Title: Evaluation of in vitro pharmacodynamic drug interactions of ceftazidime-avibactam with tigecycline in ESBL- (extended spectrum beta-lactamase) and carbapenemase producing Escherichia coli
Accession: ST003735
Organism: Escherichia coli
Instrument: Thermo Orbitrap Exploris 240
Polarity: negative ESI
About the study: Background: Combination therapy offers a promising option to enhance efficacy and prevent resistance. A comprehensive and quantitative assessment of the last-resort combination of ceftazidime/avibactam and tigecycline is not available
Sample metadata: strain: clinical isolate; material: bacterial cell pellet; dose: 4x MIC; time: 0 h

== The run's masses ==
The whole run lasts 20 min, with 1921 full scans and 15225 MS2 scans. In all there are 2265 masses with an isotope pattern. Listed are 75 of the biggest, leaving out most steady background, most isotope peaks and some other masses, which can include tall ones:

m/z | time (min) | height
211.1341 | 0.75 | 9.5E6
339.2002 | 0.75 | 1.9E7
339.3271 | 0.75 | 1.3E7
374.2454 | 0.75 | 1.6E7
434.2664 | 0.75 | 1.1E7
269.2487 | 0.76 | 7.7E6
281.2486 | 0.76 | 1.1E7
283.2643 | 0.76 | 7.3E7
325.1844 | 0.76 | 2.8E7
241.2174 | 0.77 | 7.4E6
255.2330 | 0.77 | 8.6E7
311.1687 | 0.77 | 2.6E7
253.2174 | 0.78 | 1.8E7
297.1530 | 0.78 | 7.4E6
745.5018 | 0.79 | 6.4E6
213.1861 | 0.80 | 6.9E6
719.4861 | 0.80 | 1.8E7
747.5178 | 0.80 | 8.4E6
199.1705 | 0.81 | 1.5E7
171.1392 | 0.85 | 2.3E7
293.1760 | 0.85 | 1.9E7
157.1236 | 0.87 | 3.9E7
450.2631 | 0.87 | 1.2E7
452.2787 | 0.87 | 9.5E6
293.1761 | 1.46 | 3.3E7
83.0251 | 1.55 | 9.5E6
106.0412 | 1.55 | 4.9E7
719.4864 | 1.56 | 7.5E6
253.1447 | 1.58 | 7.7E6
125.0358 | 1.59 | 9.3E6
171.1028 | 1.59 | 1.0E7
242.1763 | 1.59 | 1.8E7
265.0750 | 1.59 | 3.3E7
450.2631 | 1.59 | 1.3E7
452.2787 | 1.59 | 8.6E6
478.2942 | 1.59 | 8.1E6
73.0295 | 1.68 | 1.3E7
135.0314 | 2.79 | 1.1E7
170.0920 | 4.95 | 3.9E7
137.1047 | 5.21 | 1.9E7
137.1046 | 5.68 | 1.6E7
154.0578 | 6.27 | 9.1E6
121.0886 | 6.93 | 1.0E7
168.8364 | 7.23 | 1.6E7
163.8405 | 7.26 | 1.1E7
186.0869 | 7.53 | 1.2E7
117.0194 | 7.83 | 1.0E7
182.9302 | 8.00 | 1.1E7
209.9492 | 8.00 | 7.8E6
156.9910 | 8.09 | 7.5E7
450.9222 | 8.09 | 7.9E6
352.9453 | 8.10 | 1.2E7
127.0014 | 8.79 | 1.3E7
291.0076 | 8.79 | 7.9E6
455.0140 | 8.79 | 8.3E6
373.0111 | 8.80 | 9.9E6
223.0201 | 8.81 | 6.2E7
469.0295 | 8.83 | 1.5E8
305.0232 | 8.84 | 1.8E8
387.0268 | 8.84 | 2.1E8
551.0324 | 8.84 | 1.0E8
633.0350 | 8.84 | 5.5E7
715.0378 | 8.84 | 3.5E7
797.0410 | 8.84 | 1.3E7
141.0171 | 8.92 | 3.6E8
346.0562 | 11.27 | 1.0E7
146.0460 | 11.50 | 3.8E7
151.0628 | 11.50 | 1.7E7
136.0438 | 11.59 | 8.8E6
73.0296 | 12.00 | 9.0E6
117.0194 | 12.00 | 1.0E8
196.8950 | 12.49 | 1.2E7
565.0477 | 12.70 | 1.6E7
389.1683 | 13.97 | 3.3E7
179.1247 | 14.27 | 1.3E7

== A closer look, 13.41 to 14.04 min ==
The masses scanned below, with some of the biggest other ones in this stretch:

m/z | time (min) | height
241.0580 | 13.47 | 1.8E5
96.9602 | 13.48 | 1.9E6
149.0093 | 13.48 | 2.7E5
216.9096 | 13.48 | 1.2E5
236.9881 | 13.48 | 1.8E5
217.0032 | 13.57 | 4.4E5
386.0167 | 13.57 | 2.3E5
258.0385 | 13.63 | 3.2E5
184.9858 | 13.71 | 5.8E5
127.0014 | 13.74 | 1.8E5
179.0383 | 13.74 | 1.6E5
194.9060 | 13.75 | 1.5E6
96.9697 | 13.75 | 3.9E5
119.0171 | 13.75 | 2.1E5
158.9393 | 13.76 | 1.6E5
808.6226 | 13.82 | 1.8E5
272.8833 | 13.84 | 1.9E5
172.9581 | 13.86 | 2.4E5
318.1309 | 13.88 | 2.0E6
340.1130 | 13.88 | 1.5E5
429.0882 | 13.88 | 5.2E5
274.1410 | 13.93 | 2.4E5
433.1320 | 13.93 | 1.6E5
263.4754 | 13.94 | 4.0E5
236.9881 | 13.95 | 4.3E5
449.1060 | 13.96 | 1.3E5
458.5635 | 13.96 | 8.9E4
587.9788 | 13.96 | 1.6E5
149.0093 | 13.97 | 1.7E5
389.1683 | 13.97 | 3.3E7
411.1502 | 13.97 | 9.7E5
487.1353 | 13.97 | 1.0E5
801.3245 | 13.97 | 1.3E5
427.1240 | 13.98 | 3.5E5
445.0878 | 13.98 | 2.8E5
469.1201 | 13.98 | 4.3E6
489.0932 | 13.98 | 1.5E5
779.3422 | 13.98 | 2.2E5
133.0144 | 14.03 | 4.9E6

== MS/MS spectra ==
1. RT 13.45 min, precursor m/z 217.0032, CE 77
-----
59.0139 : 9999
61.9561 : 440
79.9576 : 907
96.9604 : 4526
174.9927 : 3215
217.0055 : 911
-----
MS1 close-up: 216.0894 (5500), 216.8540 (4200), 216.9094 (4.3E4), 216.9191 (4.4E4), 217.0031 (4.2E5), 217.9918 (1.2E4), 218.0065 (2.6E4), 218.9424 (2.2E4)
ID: Mass differences fit C2H2O to 174.9927.

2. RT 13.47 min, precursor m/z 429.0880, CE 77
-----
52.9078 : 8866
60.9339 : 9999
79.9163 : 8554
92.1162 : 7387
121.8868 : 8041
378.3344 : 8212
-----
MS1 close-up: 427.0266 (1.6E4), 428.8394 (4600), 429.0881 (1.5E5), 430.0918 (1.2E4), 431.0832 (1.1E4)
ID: Reads as inorganic or metal-containing ion. Estimated probability 0.65.

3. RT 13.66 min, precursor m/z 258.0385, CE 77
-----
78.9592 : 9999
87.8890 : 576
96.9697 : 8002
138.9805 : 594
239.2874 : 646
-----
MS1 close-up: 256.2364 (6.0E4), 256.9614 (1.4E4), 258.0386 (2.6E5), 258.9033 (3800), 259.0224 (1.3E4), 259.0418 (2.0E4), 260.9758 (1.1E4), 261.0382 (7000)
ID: C6H13NO8P-; most likely C6H14NO8P as [M-H]-. No structure assigned. Estimated probability 0.99.
Annotated peaks: 78.9592 O3P- (loss of C6H13NO5) | 96.9697 H2O4P- (loss of C6H11NO4) | 138.9805 C2H4O5P- (loss of C4H9NO3)
Candidates for C6H14NO8P [M-H]-, with the chance of each: Glucosamine 6-phosphate, NC1C(O)OC(COP(=O)(O)O)C(O)C1O: 0.28 | NC(C=O)C(O)C(O)C(O)COP(=O)(O)O: 0.10 | NC1OC(COP(=O)(O)O)C(O)C(O)C1O: 0.05 | none of these: 0.57

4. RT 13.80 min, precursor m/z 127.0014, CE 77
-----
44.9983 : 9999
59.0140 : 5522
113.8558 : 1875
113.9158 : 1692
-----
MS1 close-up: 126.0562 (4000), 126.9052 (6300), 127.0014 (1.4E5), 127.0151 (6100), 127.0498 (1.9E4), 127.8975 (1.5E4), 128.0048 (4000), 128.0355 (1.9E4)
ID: Probably not a sample metabolite as such: salt cluster ion, C3H4O4Na-. This scan alone may not settle the call. Estimated probability 0.95.

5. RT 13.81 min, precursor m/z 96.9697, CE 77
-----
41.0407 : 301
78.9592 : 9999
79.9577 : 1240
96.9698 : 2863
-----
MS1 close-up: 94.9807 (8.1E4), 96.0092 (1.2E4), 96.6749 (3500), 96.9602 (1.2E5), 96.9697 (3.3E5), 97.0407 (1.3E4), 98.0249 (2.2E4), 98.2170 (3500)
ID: Best ion formula, uncertain: CH2ClO3-. This scan alone may not settle the call. Estimated probability 0.85.
Annotated peaks: 78.9592 CClO2- (loss of H2O) | 96.9698 CH2ClO3- precursor
Candidates for CH3ClO3 [M-H]-, with the chance of each: chloromethanetriol, OC(O)(O)Cl: 0.21 | none of these: 0.79

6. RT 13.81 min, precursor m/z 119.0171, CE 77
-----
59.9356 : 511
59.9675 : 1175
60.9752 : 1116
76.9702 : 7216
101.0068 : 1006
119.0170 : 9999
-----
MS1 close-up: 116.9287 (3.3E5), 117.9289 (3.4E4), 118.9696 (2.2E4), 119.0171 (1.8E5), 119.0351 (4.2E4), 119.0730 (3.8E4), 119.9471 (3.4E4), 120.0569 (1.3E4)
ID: Best ion formula, uncertain: C4H7O2S-. Estimated probability 0.51.
Annotated peaks: 60.9752 CHOS- (loss of C3H6O) | 76.9702 CHO2S- (loss of C3H6) | 101.0068 C4H5OS- (loss of H2O) | 119.0170 C4H7O2S- precursor

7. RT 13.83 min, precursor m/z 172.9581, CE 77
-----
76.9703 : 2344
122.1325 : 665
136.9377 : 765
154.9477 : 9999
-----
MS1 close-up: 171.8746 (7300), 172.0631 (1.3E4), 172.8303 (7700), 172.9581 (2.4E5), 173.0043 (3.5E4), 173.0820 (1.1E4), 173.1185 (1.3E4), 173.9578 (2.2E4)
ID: Composition C2H5O5S2-; not identified further. This scan alone may not settle the call. Estimated probability 0.92.
Annotated peaks: 76.9703 CHO2S- (loss of CH4O3S) | 136.9377 C2HO3S2- (loss of 2 H2O) | 154.9477 C2H3O4S2- (loss of H2O)

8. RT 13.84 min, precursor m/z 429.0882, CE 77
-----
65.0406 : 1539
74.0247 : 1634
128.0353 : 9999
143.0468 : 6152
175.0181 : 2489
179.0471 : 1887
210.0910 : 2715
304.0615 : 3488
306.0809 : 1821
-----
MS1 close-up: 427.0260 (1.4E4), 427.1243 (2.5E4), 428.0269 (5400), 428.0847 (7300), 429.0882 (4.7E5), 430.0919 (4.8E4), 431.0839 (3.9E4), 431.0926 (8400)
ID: No confident match or formula.

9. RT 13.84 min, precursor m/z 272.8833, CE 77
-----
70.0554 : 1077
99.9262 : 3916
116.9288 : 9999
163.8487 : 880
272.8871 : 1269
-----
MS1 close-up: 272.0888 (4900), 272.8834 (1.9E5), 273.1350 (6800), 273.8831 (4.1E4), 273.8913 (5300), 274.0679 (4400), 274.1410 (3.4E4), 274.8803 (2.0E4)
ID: Reads as inorganic or metal-containing ion. Estimated probability 0.65.

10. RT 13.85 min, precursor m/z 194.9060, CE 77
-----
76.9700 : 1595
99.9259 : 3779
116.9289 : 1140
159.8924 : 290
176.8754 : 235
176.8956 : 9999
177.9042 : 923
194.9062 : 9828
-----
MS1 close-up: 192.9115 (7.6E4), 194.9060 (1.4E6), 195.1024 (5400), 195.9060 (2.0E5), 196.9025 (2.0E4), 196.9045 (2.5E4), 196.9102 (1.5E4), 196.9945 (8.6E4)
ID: Reads as inorganic or metal-containing ion. Estimated probability 0.80.

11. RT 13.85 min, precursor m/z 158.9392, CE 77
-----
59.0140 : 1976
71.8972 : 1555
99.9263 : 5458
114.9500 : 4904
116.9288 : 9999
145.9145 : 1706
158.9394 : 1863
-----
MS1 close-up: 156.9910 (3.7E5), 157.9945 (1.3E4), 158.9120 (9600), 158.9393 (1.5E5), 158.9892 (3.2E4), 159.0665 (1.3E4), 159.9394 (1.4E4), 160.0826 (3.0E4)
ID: Reads as inorganic or metal-containing ion. Estimated probability 0.80.

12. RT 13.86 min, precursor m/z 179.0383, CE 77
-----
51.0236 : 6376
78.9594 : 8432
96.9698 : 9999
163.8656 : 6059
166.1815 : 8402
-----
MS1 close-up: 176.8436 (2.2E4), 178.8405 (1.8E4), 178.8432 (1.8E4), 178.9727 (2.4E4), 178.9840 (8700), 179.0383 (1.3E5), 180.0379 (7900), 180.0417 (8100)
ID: Reads as inorganic or metal-containing ion. Estimated probability 0.65.

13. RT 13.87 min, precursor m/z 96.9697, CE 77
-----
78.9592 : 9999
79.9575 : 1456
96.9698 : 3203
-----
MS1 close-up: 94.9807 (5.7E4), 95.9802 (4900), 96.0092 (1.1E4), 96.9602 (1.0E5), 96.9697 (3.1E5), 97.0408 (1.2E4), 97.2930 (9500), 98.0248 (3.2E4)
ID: Best ion formula, uncertain: CH2ClO3-. This scan alone may not settle the call. Estimated probability 0.87.
Annotated peaks: 78.9592 CClO2- (loss of H2O) | 96.9698 CH2ClO3- precursor
Candidates for CH3ClO3 [M-H]-, with the chance of each: chloromethanetriol, OC(O)(O)Cl: 0.22 | none of these: 0.78

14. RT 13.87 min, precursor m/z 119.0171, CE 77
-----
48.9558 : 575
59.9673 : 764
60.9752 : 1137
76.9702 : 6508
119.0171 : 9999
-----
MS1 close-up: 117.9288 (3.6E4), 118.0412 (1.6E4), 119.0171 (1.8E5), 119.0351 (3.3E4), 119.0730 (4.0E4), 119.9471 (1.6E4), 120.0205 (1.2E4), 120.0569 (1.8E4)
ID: Best ion formula, uncertain: C4H7O2S-. Estimated probability 0.51.
Annotated peaks: 60.9752 CHOS- (loss of C3H6O) | 76.9702 CHO2S- (loss of C3H6) | 119.0171 C4H7O2S- precursor

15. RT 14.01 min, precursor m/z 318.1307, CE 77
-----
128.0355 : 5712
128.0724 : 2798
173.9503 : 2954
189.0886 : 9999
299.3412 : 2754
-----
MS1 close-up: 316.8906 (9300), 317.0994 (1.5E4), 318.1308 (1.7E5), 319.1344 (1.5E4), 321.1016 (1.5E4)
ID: C12H20N3O7-; most likely C12H21N3O7 as [M-H]-. No structure assigned. Estimated probability 0.73. Class: Carboxylic acids and derivatives.
Annotated peaks: 128.0355 C5H6NO3- (loss of C7H14N2O4) | 128.0724 C6H10NO2- (loss of C6H10N2O5) | 189.0886 C7H13N2O4- (loss of C5H7NO3)
Candidates for C12H21N3O7 [M-H]-, with the chance of each: gamma-glutamyl-meso-diaminopimelic acid, NC(CCCC(NC(=O)CCC(N)C(=O)O)C(=O)O)C(=O)O: 0.43 | none of these: 0.57

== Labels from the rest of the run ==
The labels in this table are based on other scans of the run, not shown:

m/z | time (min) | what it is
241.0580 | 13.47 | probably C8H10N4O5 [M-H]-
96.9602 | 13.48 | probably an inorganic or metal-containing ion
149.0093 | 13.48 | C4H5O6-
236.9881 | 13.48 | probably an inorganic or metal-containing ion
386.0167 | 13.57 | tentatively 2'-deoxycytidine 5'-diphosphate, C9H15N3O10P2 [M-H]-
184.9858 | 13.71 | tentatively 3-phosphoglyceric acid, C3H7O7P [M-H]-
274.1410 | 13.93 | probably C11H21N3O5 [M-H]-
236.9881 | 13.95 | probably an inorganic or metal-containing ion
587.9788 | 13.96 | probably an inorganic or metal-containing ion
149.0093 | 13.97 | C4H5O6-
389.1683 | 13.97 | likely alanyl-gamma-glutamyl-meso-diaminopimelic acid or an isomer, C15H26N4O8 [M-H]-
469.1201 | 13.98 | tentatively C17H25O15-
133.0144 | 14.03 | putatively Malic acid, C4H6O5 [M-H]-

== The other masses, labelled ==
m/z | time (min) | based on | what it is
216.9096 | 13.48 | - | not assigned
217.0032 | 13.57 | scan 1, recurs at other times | not assigned (perhaps background, or a peak's tail)
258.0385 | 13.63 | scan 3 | probably C6H14NO8P [M-H]-
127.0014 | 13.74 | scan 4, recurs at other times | probably a salt cluster ion (perhaps background, or a peak's tail)
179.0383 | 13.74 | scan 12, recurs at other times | probably an inorganic or metal-containing ion (perhaps background, or a peak's tail)
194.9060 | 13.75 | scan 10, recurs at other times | probably an inorganic or metal-containing ion (perhaps background, or a peak's tail)
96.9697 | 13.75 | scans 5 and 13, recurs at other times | tentatively CH2ClO3- (perhaps background, or a peak's tail)
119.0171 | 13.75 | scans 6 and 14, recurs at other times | tentatively C4H7O2S- (perhaps background, or a peak's tail)
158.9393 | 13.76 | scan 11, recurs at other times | probably an inorganic or metal-containing ion (perhaps background, or a peak's tail)
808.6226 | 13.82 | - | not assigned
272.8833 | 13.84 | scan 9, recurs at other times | probably an inorganic or metal-containing ion (perhaps background, or a peak's tail)
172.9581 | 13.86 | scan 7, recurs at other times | probably C2H5O5S2- (perhaps background, or a peak's tail)
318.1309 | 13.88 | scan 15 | probably C12H21N3O7 [M-H]-
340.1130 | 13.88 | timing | probably [M+Na-2H]- of the molecule that gives 318.1309 (C12H21N3O7)
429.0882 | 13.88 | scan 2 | probably an inorganic or metal-containing ion
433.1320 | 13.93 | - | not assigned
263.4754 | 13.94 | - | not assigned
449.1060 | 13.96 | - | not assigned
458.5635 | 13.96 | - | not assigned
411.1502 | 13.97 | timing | probably [M+Na-2H]- of the molecule that gives 389.1683 (C15H26N4O8)
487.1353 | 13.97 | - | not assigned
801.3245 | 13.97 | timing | probably [2M+Na-2H]- of the molecule that gives 389.1683 (C15H26N4O8)
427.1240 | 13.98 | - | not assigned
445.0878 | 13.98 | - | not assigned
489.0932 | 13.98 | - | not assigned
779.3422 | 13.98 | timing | probably [2M-H]- of the molecule that gives 389.1683 (C15H26N4O8)

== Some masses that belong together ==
- At 13.88 min, 2 masses probably come from one molecule, C12H21N3O7: 318.1309 [M-H]- and 340.1130 [M+Na-2H]-.
- At 13.97 min, 4 masses probably come from one molecule, likely alanyl-gamma-glutamyl-meso-diaminopimelic acid or an isomer (C15H26N4O8): 389.1683 [M-H]-, 411.1502 [M+Na-2H]-, 779.3422 [2M-H]- and 801.3245 [2M+Na-2H]-.